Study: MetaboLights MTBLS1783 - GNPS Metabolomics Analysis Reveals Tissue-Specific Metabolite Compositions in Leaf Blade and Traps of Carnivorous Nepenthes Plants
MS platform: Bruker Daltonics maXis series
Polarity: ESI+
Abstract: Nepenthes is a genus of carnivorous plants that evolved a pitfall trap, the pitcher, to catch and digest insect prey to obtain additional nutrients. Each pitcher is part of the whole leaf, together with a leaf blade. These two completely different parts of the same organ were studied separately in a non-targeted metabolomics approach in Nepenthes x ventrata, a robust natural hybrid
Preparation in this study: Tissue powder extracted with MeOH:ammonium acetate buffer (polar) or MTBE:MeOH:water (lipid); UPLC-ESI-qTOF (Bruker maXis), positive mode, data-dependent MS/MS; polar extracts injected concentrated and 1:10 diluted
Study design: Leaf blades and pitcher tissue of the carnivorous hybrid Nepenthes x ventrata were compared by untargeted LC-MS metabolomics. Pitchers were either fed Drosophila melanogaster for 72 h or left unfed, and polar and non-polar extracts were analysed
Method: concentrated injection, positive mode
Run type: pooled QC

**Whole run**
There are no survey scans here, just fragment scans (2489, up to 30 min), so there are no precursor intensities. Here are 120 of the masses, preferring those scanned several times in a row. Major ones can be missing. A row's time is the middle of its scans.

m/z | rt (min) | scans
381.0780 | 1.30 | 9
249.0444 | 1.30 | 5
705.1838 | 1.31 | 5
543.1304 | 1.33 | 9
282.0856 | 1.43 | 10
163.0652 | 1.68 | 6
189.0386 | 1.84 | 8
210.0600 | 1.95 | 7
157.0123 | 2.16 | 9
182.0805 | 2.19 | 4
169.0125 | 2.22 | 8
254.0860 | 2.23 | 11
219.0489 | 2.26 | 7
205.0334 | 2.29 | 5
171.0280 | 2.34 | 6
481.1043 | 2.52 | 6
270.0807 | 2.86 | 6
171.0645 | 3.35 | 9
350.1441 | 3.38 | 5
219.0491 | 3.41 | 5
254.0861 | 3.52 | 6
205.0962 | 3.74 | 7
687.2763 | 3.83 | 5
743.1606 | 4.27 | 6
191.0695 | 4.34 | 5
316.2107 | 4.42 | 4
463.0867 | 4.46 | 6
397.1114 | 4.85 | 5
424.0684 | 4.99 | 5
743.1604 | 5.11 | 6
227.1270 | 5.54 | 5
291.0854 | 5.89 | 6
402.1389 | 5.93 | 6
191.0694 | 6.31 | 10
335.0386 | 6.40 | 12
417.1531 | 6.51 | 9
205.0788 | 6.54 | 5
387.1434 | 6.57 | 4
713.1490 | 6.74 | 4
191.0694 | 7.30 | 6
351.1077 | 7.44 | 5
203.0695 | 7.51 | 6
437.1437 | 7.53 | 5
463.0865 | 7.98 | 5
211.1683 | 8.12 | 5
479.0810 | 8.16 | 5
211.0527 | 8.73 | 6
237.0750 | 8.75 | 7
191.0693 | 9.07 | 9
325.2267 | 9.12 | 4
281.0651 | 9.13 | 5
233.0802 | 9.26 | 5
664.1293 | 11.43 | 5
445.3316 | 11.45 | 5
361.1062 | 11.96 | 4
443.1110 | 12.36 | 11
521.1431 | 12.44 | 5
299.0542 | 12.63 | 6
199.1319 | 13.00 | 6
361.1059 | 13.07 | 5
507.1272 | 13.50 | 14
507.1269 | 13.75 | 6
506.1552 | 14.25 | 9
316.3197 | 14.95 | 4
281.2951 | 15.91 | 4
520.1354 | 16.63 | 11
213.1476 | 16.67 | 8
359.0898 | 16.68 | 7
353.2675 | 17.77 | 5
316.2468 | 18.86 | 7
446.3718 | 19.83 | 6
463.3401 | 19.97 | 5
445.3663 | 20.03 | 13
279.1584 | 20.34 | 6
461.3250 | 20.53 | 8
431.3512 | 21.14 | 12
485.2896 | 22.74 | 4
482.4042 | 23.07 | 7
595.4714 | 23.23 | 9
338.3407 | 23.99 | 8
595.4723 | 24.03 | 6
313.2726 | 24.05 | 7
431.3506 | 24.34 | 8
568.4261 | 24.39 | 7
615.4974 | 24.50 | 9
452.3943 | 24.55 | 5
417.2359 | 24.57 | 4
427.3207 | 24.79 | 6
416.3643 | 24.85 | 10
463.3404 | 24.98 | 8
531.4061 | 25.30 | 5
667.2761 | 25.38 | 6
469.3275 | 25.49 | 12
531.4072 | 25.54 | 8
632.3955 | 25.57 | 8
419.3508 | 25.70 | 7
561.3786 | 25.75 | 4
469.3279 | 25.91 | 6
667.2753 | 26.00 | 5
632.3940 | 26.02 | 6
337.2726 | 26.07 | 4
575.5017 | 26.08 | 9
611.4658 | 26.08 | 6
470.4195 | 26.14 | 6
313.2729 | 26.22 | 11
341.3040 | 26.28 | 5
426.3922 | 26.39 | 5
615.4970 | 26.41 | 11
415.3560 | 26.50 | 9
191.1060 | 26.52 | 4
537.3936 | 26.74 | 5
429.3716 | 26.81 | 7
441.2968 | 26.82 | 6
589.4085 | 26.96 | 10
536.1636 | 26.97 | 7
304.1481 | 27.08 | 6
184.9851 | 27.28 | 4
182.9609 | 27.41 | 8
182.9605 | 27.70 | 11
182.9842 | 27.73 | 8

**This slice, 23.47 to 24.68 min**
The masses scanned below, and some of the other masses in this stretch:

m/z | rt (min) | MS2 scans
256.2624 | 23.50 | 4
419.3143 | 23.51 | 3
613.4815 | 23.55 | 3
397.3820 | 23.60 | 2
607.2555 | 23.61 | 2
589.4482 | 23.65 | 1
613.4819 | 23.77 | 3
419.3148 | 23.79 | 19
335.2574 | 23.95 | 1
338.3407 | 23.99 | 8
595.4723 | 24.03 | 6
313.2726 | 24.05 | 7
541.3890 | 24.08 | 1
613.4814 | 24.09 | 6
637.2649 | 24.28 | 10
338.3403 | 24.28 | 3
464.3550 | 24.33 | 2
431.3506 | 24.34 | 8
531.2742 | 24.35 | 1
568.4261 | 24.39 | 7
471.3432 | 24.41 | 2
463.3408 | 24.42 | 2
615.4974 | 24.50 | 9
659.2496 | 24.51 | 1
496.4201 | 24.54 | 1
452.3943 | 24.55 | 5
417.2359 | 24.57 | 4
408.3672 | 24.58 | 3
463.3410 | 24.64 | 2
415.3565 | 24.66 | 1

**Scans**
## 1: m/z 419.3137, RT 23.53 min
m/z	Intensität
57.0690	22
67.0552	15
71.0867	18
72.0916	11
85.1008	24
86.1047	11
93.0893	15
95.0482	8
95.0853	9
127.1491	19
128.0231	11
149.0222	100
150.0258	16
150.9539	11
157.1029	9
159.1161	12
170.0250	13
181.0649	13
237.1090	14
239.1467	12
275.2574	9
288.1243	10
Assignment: Composition C26H43O4+; not identified further. Confidence 0.98.
Ranked candidates for C26H42O4 [M+H]+:
  0.12 Maxacalcitol, C=C1C(=CC=C2CCCC3(C)C2CCC3C(C)OCCC(C)(C)O)CC(O)CC1O
  0.09 Diisononyl phthalate, CC(C)CCCCCCOC(=O)c1ccccc1C(=O)OCCCCCCC(C)C
  0.05 bis(4,6-dimethylheptyl) benzene-1,2-dicarboxylate, CC(C)CC(C)CCCOC(=O)c1ccccc1C(=O)OCCCC(C)CC(C)C
  0.03 Octyl decyl phthalate, CCCCCCCCCCOC(=O)c1ccccc1C(=O)OCCCCCCCC
  0.71 something else
Assigned peaks:
  57.0690 C4H9+
  67.0552 C5H7+
  85.1008 C6H13+
  95.0482 C6H7O+
  95.0853 C7H11+
  149.0222 C8H5O3+
  159.1161 C12H15+
  181.0649 C13H9O+
  275.2574 C16H35O3+

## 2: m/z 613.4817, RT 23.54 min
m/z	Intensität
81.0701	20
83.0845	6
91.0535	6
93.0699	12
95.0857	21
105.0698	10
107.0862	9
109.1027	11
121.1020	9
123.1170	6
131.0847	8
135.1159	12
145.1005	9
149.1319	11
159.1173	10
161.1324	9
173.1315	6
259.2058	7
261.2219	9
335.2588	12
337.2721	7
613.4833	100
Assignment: Composition C39H65O5+; not identified further. Confidence 1.00. Likely class: Glycerolipids.
Assigned peaks:
  81.0701 C6H9+
  83.0845 C6H11+
  91.0535 C7H7+
  93.0699 C7H9+
  95.0857 C7H11+
  105.0698 C8H9+
  107.0862 C8H11+
  121.1020 C9H13+
  123.1170 C9H15+
  131.0847 C10H11+
  135.1159 C10H15+
  145.1005 C11H13+
  149.1319 C11H17+
  159.1173 C12H15+
  161.1324 C12H17+
  173.1315 C13H17+
  259.2058 C18H27O+
  261.2219 C18H29O+
  335.2588 C21H35O3+
  337.2721 C21H37O3+
  613.4833 C39H65O5+ precursor

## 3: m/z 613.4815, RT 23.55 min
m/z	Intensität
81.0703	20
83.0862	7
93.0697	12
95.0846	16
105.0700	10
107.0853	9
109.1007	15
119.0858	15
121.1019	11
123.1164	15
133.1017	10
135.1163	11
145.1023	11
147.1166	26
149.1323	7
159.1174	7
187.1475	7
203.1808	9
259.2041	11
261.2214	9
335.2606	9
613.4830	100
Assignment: Likely formula C39H64O5 ([M+H]+, ion C39H65O5+). Confidence 0.94.
Assigned peaks:
  81.0703 C6H9+
  83.0862 C6H11+
  93.0697 C7H9+
  95.0846 C7H11+
  105.0700 C8H9+
  107.0853 C8H11+
  109.1007 C8H13+
  119.0858 C9H11+
  121.1019 C9H13+
  123.1164 C9H15+
  133.1017 C10H13+
  135.1163 C10H15+
  147.1166 C11H15+
  149.1323 C11H17+
  159.1174 C12H15+
  187.1475 C14H19+
  261.2214 C18H29O+
  613.4830 C39H65O5+ precursor

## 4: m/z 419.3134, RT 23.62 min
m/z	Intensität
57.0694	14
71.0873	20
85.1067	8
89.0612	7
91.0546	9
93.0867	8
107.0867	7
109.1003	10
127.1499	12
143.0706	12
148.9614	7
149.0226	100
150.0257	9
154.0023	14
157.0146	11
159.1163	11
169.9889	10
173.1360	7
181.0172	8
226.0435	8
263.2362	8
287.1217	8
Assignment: Composition C26H43O4+; not identified further. Confidence 0.99. Likely class: Benzene and substituted derivatives.
Ranked candidates for C26H42O4 [M+H]+:
  0.26 Diisononyl phthalate, CC(C)CCCCCCOC(=O)c1ccccc1C(=O)OCCCCCCC(C)C
  0.04 Octyl decyl phthalate, CCCCCCCCCCOC(=O)c1ccccc1C(=O)OCCCCCCCC
  0.04 Dinonyl phthalate, CCCCCCCCCOC(=O)c1ccccc1C(=O)OCCCCCCCCC
  0.66 something else
Assigned peaks:
  57.0694 C4H9+
  91.0546 C7H7+
  109.1003 C8H13+
  143.0706 C7H11O3+
  149.0226 C8H5O3+
  159.1163 C12H15+
  263.2362 C18H31O+

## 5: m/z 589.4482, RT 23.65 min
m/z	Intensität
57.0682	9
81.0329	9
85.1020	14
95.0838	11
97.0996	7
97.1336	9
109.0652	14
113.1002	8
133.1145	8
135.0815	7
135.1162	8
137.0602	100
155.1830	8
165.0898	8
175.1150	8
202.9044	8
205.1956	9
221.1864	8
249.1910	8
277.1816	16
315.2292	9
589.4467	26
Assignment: Fragments with one fitting formula: 137.0602 C8H9O2+, 135.1162 C10H15+, 109.0652 C7H9O+.

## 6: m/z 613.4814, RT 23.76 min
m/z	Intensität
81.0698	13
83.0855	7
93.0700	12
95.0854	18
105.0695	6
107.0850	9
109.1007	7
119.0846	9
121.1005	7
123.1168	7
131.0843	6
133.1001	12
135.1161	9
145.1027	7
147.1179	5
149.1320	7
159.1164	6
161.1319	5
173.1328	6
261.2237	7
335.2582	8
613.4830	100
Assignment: Likely formula C39H64O5 ([M+H]+, ion C39H65O5+). Confidence 0.93. Likely class: Glycerolipids.
Assigned peaks:
  81.0698 C6H9+
  83.0855 C6H11+
  93.0700 C7H9+
  95.0854 C7H11+
  105.0695 C8H9+
  107.0850 C8H11+
  109.1007 C8H13+
  119.0846 C9H11+
  121.1005 C9H13+
  123.1168 C9H15+
  133.1001 C10H13+
  135.1161 C10H15+
  149.1320 C11H17+
  159.1164 C12H15+
  161.1319 C12H17+
  173.1328 C13H17+
  335.2582 C21H35O3+
  613.4830 C39H65O5+ precursor

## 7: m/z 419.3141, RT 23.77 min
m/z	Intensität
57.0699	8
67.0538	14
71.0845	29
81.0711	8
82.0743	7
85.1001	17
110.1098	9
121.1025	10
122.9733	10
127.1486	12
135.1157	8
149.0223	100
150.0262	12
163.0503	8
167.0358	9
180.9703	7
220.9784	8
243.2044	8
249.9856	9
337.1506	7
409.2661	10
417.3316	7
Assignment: Composition C26H43O4+; not identified further. Confidence 1.00.
Ranked candidates for C26H42O4 [M+H]+:
  0.07 Diisononyl phthalate, CC(C)CCCCCCOC(=O)c1ccccc1C(=O)OCCCCCCC(C)C
  0.04 bis(4,5-dimethylheptyl) benzene-1,2-dicarboxylate, CCC(C)C(C)CCCOC(=O)c1ccccc1C(=O)OCCCC(C)C(C)CC
  0.04 Octyl decyl phthalate, CCCCCCCCCCOC(=O)c1ccccc1C(=O)OCCCCCCCC
  0.85 something else
Assigned peaks:
  57.0699 C4H9+
  67.0538 C5H7+
  71.0845 C5H11+
  127.1486 C9H19+
  149.0223 C8H5O3+

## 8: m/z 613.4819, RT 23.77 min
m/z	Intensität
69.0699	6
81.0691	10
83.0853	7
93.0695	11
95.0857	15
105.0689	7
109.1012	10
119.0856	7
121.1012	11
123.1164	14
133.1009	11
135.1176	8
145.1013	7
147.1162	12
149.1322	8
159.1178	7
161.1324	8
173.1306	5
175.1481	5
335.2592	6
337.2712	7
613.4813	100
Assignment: Composition C39H65O5+; not identified further. Confidence 1.00. Likely class: Glycerolipids.
Assigned peaks:
  69.0699 C5H9+
  81.0691 C6H9+
  83.0853 C6H11+
  93.0695 C7H9+
  95.0857 C7H11+
  105.0689 C8H9+
  109.1012 C8H13+
  119.0856 C9H11+
  121.1012 C9H13+
  123.1164 C9H15+
  133.1009 C10H13+
  135.1176 C10H15+
  145.1013 C11H13+
  147.1162 C11H15+
  149.1322 C11H17+
  161.1324 C12H17+
  175.1481 C13H19+
  335.2592 C21H35O3+
  613.4813 C39H65O5+ precursor

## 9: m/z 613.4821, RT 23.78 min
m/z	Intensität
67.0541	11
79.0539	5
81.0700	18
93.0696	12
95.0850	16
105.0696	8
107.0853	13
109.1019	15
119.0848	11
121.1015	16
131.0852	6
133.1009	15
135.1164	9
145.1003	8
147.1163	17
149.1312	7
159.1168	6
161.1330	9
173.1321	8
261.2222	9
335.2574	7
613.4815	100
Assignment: Composition C39H65O5+; not identified further. Confidence 1.00. Likely class: Glycerolipids.
Assigned peaks:
  67.0541 C5H7+
  79.0539 C6H7+
  81.0700 C6H9+
  93.0696 C7H9+
  95.0850 C7H11+
  105.0696 C8H9+
  107.0853 C8H11+
  109.1019 C8H13+
  119.0848 C9H11+
  121.1015 C9H13+
  131.0852 C10H11+
  133.1009 C10H13+
  135.1164 C10H15+
  145.1003 C11H13+
  147.1163 C11H15+
  159.1168 C12H15+
  161.1330 C12H17+
  173.1321 C13H17+
  261.2222 C18H29O+
  335.2574 C21H35O3+
  613.4815 C39H65O5+ precursor

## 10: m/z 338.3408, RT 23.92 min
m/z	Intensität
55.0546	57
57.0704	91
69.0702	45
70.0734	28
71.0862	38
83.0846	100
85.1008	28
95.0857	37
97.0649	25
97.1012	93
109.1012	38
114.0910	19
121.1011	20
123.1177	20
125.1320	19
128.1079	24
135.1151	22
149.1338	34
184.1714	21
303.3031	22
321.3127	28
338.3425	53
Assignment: Likely formula C22H43NO ([M+H]+, ion C22H44NO+). Confidence 0.93. Likely class: Fatty Acyls.
Assigned peaks:
  55.0546 C4H7+
  57.0704 C4H9+
  69.0702 C5H9+
  71.0862 C5H11+
  83.0846 C6H11+
  85.1008 C6H13+
  95.0857 C7H11+
  97.0649 C6H9O+
  97.1012 C7H13+
  109.1012 C8H13+
  114.0910 C6H12NO+
  121.1011 C9H13+
  123.1177 C9H15+
  125.1320 C9H17+
  303.3031 C22H39+
  338.3425 C22H44NO+ precursor

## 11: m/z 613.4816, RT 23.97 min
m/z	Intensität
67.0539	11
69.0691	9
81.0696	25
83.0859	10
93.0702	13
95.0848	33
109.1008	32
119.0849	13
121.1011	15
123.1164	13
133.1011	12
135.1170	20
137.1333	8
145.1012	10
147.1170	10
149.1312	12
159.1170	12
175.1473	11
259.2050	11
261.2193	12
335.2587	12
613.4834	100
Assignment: Likely formula C39H64O5 ([M+H]+, ion C39H65O5+). Confidence 0.95.
Assigned peaks:
  67.0539 C5H7+
  69.0691 C5H9+
  81.0696 C6H9+
  83.0859 C6H11+
  93.0702 C7H9+
  95.0848 C7H11+
  109.1008 C8H13+
  119.0849 C9H11+
  121.1011 C9H13+
  123.1164 C9H15+
  133.1011 C10H13+
  135.1170 C10H15+
  137.1333 C10H17+
  145.1012 C11H13+
  147.1170 C11H15+
  159.1170 C12H15+
  175.1473 C13H19+
  259.2050 C18H27O+
  335.2587 C21H35O3+
  613.4834 C39H65O5+ precursor

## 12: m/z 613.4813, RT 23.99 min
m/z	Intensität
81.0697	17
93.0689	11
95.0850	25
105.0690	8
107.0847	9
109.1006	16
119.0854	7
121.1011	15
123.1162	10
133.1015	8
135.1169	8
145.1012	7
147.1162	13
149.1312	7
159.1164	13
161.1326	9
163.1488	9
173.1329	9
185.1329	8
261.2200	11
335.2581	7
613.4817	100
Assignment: Likely formula C39H64O5 ([M+H]+, ion C39H65O5+). Confidence 0.95. Likely class: Glycerolipids.
Assigned peaks:
  81.0697 C6H9+
  93.0689 C7H9+
  95.0850 C7H11+
  105.0690 C8H9+
  107.0847 C8H11+
  109.1006 C8H13+
  119.0854 C9H11+
  121.1011 C9H13+
  123.1162 C9H15+
  133.1015 C10H13+
  135.1169 C10H15+
  145.1012 C11H13+
  147.1162 C11H15+
  159.1164 C12H15+
  161.1326 C12H17+
  163.1488 C12H19+
  173.1329 C13H17+
  185.1329 C14H17+
  261.2200 C18H29O+
  335.2581 C21H35O3+
  613.4817 C39H65O5+ precursor

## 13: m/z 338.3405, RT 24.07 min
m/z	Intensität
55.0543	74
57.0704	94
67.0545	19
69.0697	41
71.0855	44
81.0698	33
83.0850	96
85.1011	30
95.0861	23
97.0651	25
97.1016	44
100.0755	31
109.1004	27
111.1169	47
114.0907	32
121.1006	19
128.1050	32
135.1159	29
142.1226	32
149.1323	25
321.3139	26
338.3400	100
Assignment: Likely formula C22H43NO ([M+H]+, ion C22H44NO+). Confidence 0.94. Likely class: Fatty Acyls.
Assigned peaks:
  55.0543 C4H7+
  57.0704 C4H9+
  67.0545 C5H7+
  69.0697 C5H9+
  71.0855 C5H11+
  81.0698 C6H9+
  83.0850 C6H11+
  85.1011 C6H13+
  95.0861 C7H11+
  97.0651 C6H9O+
  97.1016 C7H13+
  100.0755 C5H10NO+
  109.1004 C8H13+
  111.1169 C8H15+
  114.0907 C6H12NO+
  121.1006 C9H13+
  135.1159 C10H15+
  142.1226 C8H16NO+
  149.1323 C11H17+
  321.3139 C22H41O+
  338.3400 C22H44NO+ precursor

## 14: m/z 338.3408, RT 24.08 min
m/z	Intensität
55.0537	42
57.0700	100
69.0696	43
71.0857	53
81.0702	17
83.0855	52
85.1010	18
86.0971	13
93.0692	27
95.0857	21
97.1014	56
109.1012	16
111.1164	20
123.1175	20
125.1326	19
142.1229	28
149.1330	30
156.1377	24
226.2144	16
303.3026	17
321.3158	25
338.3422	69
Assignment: C22H43NO, seen as [M+H]+: FA 22:1 amide. Double-bond position and branching are not determined. (fatty acid amide).
Assigned peaks:
  55.0537 C4H7+
  57.0700 C4H9+
  69.0696 C5H9+
  71.0857 C5H11+
  81.0702 C6H9+
  83.0855 C6H11+
  85.1010 C6H13+
  93.0692 C7H9+
  95.0857 C7H11+
  97.1014 C7H13+
  109.1012 C8H13+
  111.1164 C8H15+
  123.1175 C9H15+
  125.1326 C9H17+
  142.1229 C8H16NO+
  149.1330 C11H17+
  156.1377 C9H18NO+
  321.3158 C22H41O+
  338.3422 C22H44NO+ precursor

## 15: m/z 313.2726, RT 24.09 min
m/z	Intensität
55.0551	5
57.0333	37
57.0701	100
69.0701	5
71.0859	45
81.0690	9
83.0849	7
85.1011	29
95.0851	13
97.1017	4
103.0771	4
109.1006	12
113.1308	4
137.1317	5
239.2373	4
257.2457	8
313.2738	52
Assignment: Composition C19H37O3+; not identified further. Confidence 1.00. Likely class: Glycerolipids.
Assigned peaks:
  55.0551 C4H7+
  57.0333 C3H5O+
  57.0701 C4H9+
  69.0701 C5H9+
  71.0859 C5H11+
  81.0690 C6H9+
  83.0849 C6H11+
  85.1011 C6H13+
  95.0851 C7H11+
  97.1017 C7H13+
  109.1006 C8H13+
  137.1317 C10H17+
  239.2373 C16H31O+
  313.2738 C19H37O3+ precursor

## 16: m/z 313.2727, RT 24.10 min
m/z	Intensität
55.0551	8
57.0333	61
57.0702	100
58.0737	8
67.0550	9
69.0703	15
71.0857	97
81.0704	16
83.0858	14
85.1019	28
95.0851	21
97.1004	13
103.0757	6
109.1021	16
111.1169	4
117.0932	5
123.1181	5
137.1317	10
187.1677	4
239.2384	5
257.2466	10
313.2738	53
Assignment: Composition C19H37O3+; not identified further. Confidence 1.00. Likely class: Glycerolipids.
Assigned peaks:
  55.0551 C4H7+
  57.0333 C3H5O+
  57.0702 C4H9+
  67.0550 C5H7+
  69.0703 C5H9+
  71.0857 C5H11+
  81.0704 C6H9+
  83.0858 C6H11+
  85.1019 C6H13+
  95.0851 C7H11+
  97.1004 C7H13+
  103.0757 C5H11O2+
  111.1169 C8H15+
  137.1317 C10H17+
  257.2466 C16H33O2+
  313.2738 C19H37O3+ precursor

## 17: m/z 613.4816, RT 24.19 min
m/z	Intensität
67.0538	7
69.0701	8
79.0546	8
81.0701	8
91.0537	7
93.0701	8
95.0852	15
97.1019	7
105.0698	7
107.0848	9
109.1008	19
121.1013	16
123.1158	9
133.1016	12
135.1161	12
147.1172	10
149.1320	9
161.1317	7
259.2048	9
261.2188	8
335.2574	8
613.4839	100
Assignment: Composition C39H65O5+; not identified further. Confidence 1.00. Likely class: Glycerolipids.
Assigned peaks:
  67.0538 C5H7+
  69.0701 C5H9+
  79.0546 C6H7+
  81.0701 C6H9+
  91.0537 C7H7+
  93.0701 C7H9+
  95.0852 C7H11+
  97.1019 C7H13+
  105.0698 C8H9+
  107.0848 C8H11+
  109.1008 C8H13+
  121.1013 C9H13+
  123.1158 C9H15+
  133.1016 C10H13+
  135.1161 C10H15+
  147.1172 C11H15+
  149.1320 C11H17+
  161.1317 C12H17+
  259.2048 C18H27O+
  335.2574 C21H35O3+
  613.4839 C39H65O5+ precursor

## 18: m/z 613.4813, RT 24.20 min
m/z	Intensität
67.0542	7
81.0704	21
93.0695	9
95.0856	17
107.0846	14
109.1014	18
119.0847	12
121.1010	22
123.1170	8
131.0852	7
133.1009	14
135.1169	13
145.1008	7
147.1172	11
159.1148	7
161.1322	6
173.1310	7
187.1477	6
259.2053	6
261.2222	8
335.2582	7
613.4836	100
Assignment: Composition C39H65O5+; not identified further. Confidence 1.00. Likely class: Glycerolipids.
Assigned peaks:
  67.0542 C5H7+
  81.0704 C6H9+
  93.0695 C7H9+
  95.0856 C7H11+
  107.0846 C8H11+
  109.1014 C8H13+
  119.0847 C9H11+
  121.1010 C9H13+
  123.1170 C9H15+
  131.0852 C10H11+
  133.1009 C10H13+
  135.1169 C10H15+
  145.1008 C11H13+
  147.1172 C11H15+
  161.1322 C12H17+
  187.1477 C14H19+
  259.2053 C18H27O+
  261.2222 C18H29O+
  335.2582 C21H35O3+
  613.4836 C39H65O5+ precursor

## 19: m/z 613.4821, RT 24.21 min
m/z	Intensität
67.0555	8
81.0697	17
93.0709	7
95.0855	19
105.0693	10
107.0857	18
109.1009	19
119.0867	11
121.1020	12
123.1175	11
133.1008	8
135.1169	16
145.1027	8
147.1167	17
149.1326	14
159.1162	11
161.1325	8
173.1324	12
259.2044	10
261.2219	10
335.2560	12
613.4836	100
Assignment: Composition C39H65O5+; not identified further. Confidence 1.00. Likely class: Glycerolipids.
Assigned peaks:
  81.0697 C6H9+
  95.0855 C7H11+
  105.0693 C8H9+
  107.0857 C8H11+
  109.1009 C8H13+
  121.1020 C9H13+
  123.1175 C9H15+
  133.1008 C10H13+
  135.1169 C10H15+
  147.1167 C11H15+
  149.1326 C11H17+
  159.1162 C12H15+
  161.1325 C12H17+
  173.1324 C13H17+
  259.2044 C18H27O+
  261.2219 C18H29O+
  613.4836 C39H65O5+ precursor

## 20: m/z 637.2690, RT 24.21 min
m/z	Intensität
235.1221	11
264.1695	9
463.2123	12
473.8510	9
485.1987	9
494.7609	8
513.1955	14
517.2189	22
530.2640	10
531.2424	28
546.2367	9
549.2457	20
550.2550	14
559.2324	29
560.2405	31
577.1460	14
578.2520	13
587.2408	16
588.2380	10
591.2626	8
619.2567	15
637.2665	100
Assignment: C31H35F2N8O5+ fits the precursor's mass; [M+H]+ of C31H34F2N8O5. Structure not assigned.
Assigned peaks:
  264.1695 C14H22N3O2+
  513.1955 C26H27F2N4O5+
  517.2189 C27H29N6O5+
  549.2457 C31H31N7O3+•
  578.2520 C29H33FN7O5+
  587.2408 C31H32FN6O5+
  588.2380 C30H31FN7O5+
  591.2626 C30H33F2N8O3+
  619.2567 C31H33F2N8O4+

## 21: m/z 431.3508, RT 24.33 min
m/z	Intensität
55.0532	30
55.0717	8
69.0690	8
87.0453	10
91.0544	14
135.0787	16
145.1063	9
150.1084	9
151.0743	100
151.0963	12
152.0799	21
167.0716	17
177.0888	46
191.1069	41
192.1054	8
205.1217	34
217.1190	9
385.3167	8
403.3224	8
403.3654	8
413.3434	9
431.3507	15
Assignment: Composition C28H47O3+; not identified further. Confidence 0.95.
Assigned peaks:
  55.0532 C4H7+
  69.0690 C5H9+
  91.0544 C7H7+
  151.0743 C9H11O2+
  191.1069 C12H15O2+
  205.1217 C13H17O2+
  431.3507 C28H47O3+ precursor

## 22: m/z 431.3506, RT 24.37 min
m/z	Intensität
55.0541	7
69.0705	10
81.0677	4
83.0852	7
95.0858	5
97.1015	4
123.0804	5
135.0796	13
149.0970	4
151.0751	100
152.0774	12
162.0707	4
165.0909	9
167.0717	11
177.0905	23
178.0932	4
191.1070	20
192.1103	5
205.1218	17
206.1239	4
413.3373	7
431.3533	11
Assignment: Composition C28H47O3+; not identified further. Confidence 1.00. Likely class: Prenol lipids.
Assigned peaks:
  55.0541 C4H7+
  69.0705 C5H9+
  83.0852 C6H11+
  95.0858 C7H11+
  97.1015 C7H13+
  123.0804 C8H11O+
  135.0796 C9H11O+
  151.0751 C9H11O2+
  165.0909 C10H13O2+
  177.0905 C11H13O2+
  191.1070 C12H15O2+
  205.1218 C13H17O2+
  431.3533 C28H47O3+ precursor

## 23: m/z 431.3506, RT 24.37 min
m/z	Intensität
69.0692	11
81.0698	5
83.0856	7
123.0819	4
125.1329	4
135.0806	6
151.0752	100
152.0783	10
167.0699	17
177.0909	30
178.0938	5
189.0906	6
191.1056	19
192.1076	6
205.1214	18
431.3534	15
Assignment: Composition C28H47O3+; not identified further. Confidence 1.00. Likely class: Prenol lipids.
Assigned peaks:
  69.0692 C5H9+
  81.0698 C6H9+
  83.0856 C6H11+
  125.1329 C9H17+
  135.0806 C9H11O+
  151.0752 C9H11O2+
  167.0699 C9H11O3+
  177.0909 C11H13O2+
  189.0906 C12H13O2+
  191.1056 C12H15O2+
  205.1214 C13H17O2+
  431.3534 C28H47O3+ precursor

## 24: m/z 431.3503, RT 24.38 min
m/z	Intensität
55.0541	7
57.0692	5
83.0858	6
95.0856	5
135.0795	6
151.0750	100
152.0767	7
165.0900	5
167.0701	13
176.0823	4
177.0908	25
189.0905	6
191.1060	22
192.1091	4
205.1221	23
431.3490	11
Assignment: Tentative composition C28H47O3+. Confidence 0.82. Likely class: Prenol lipids.
Assigned peaks:
  55.0541 C4H7+
  57.0692 C4H9+
  83.0858 C6H11+
  95.0856 C7H11+
  135.0795 C9H11O+
  151.0750 C9H11O2+
  165.0900 C10H13O2+
  167.0701 C9H11O3+
  177.0908 C11H13O2+
  189.0905 C12H13O2+
  191.1060 C12H15O2+
  205.1221 C13H17O2+
  431.3490 C28H47O3+ precursor

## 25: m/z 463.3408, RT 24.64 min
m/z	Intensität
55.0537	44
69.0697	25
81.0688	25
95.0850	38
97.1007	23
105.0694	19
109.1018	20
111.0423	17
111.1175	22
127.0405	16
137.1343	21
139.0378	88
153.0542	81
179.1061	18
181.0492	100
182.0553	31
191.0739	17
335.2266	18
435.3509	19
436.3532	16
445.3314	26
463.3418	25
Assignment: Composition C28H47O5+; not identified further. Confidence 0.98.
Assigned peaks:
  55.0537 C4H7+
  69.0697 C5H9+
  81.0688 C6H9+
  95.0850 C7H11+
  97.1007 C7H13+
  105.0694 C8H9+
  109.1018 C8H13+
  111.1175 C8H15+
  153.0542 C8H9O3+
  179.1061 C11H15O2+
  181.0492 C9H9O4+
  445.3314 C28H45O4+
  463.3418 C28H47O5+ precursor

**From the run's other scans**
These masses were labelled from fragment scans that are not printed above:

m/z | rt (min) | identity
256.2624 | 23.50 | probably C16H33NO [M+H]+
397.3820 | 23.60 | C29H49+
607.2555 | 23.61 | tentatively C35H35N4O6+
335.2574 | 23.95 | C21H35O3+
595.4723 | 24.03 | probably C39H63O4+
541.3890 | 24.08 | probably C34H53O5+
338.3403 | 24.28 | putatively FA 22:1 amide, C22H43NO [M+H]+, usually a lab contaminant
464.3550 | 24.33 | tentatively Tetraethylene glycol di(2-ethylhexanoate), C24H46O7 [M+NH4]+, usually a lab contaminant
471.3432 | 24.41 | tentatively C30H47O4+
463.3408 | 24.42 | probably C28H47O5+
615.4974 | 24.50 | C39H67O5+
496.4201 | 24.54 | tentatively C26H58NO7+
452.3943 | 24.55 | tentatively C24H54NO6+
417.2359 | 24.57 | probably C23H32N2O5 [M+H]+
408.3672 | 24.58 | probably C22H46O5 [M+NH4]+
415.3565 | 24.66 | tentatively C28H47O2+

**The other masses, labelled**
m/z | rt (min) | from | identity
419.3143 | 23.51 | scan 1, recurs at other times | C26H43O4+ (perhaps background, or a peak's tail)
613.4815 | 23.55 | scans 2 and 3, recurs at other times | probably C39H64O5 [M+H]+ (perhaps background, or a peak's tail)
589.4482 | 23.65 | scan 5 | not assigned
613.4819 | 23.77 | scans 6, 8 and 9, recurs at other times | probably C39H64O5 [M+H]+ (perhaps background, or a peak's tail)
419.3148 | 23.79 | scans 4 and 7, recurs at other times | C26H43O4+ (perhaps background, or a peak's tail)
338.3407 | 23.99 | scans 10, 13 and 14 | putatively FA 22:1 amide, C22H43NO [M+H]+, usually a lab contaminant
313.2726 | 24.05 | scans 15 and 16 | C19H37O3+
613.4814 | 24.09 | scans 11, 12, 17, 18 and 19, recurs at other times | probably C39H64O5 [M+H]+ (perhaps background, or a peak's tail)
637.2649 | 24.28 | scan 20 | probably C31H34F2N8O5 [M+H]+
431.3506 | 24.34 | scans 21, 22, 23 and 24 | C28H47O3+
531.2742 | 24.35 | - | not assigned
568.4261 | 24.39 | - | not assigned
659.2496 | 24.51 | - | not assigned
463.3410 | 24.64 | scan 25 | C28H47O5+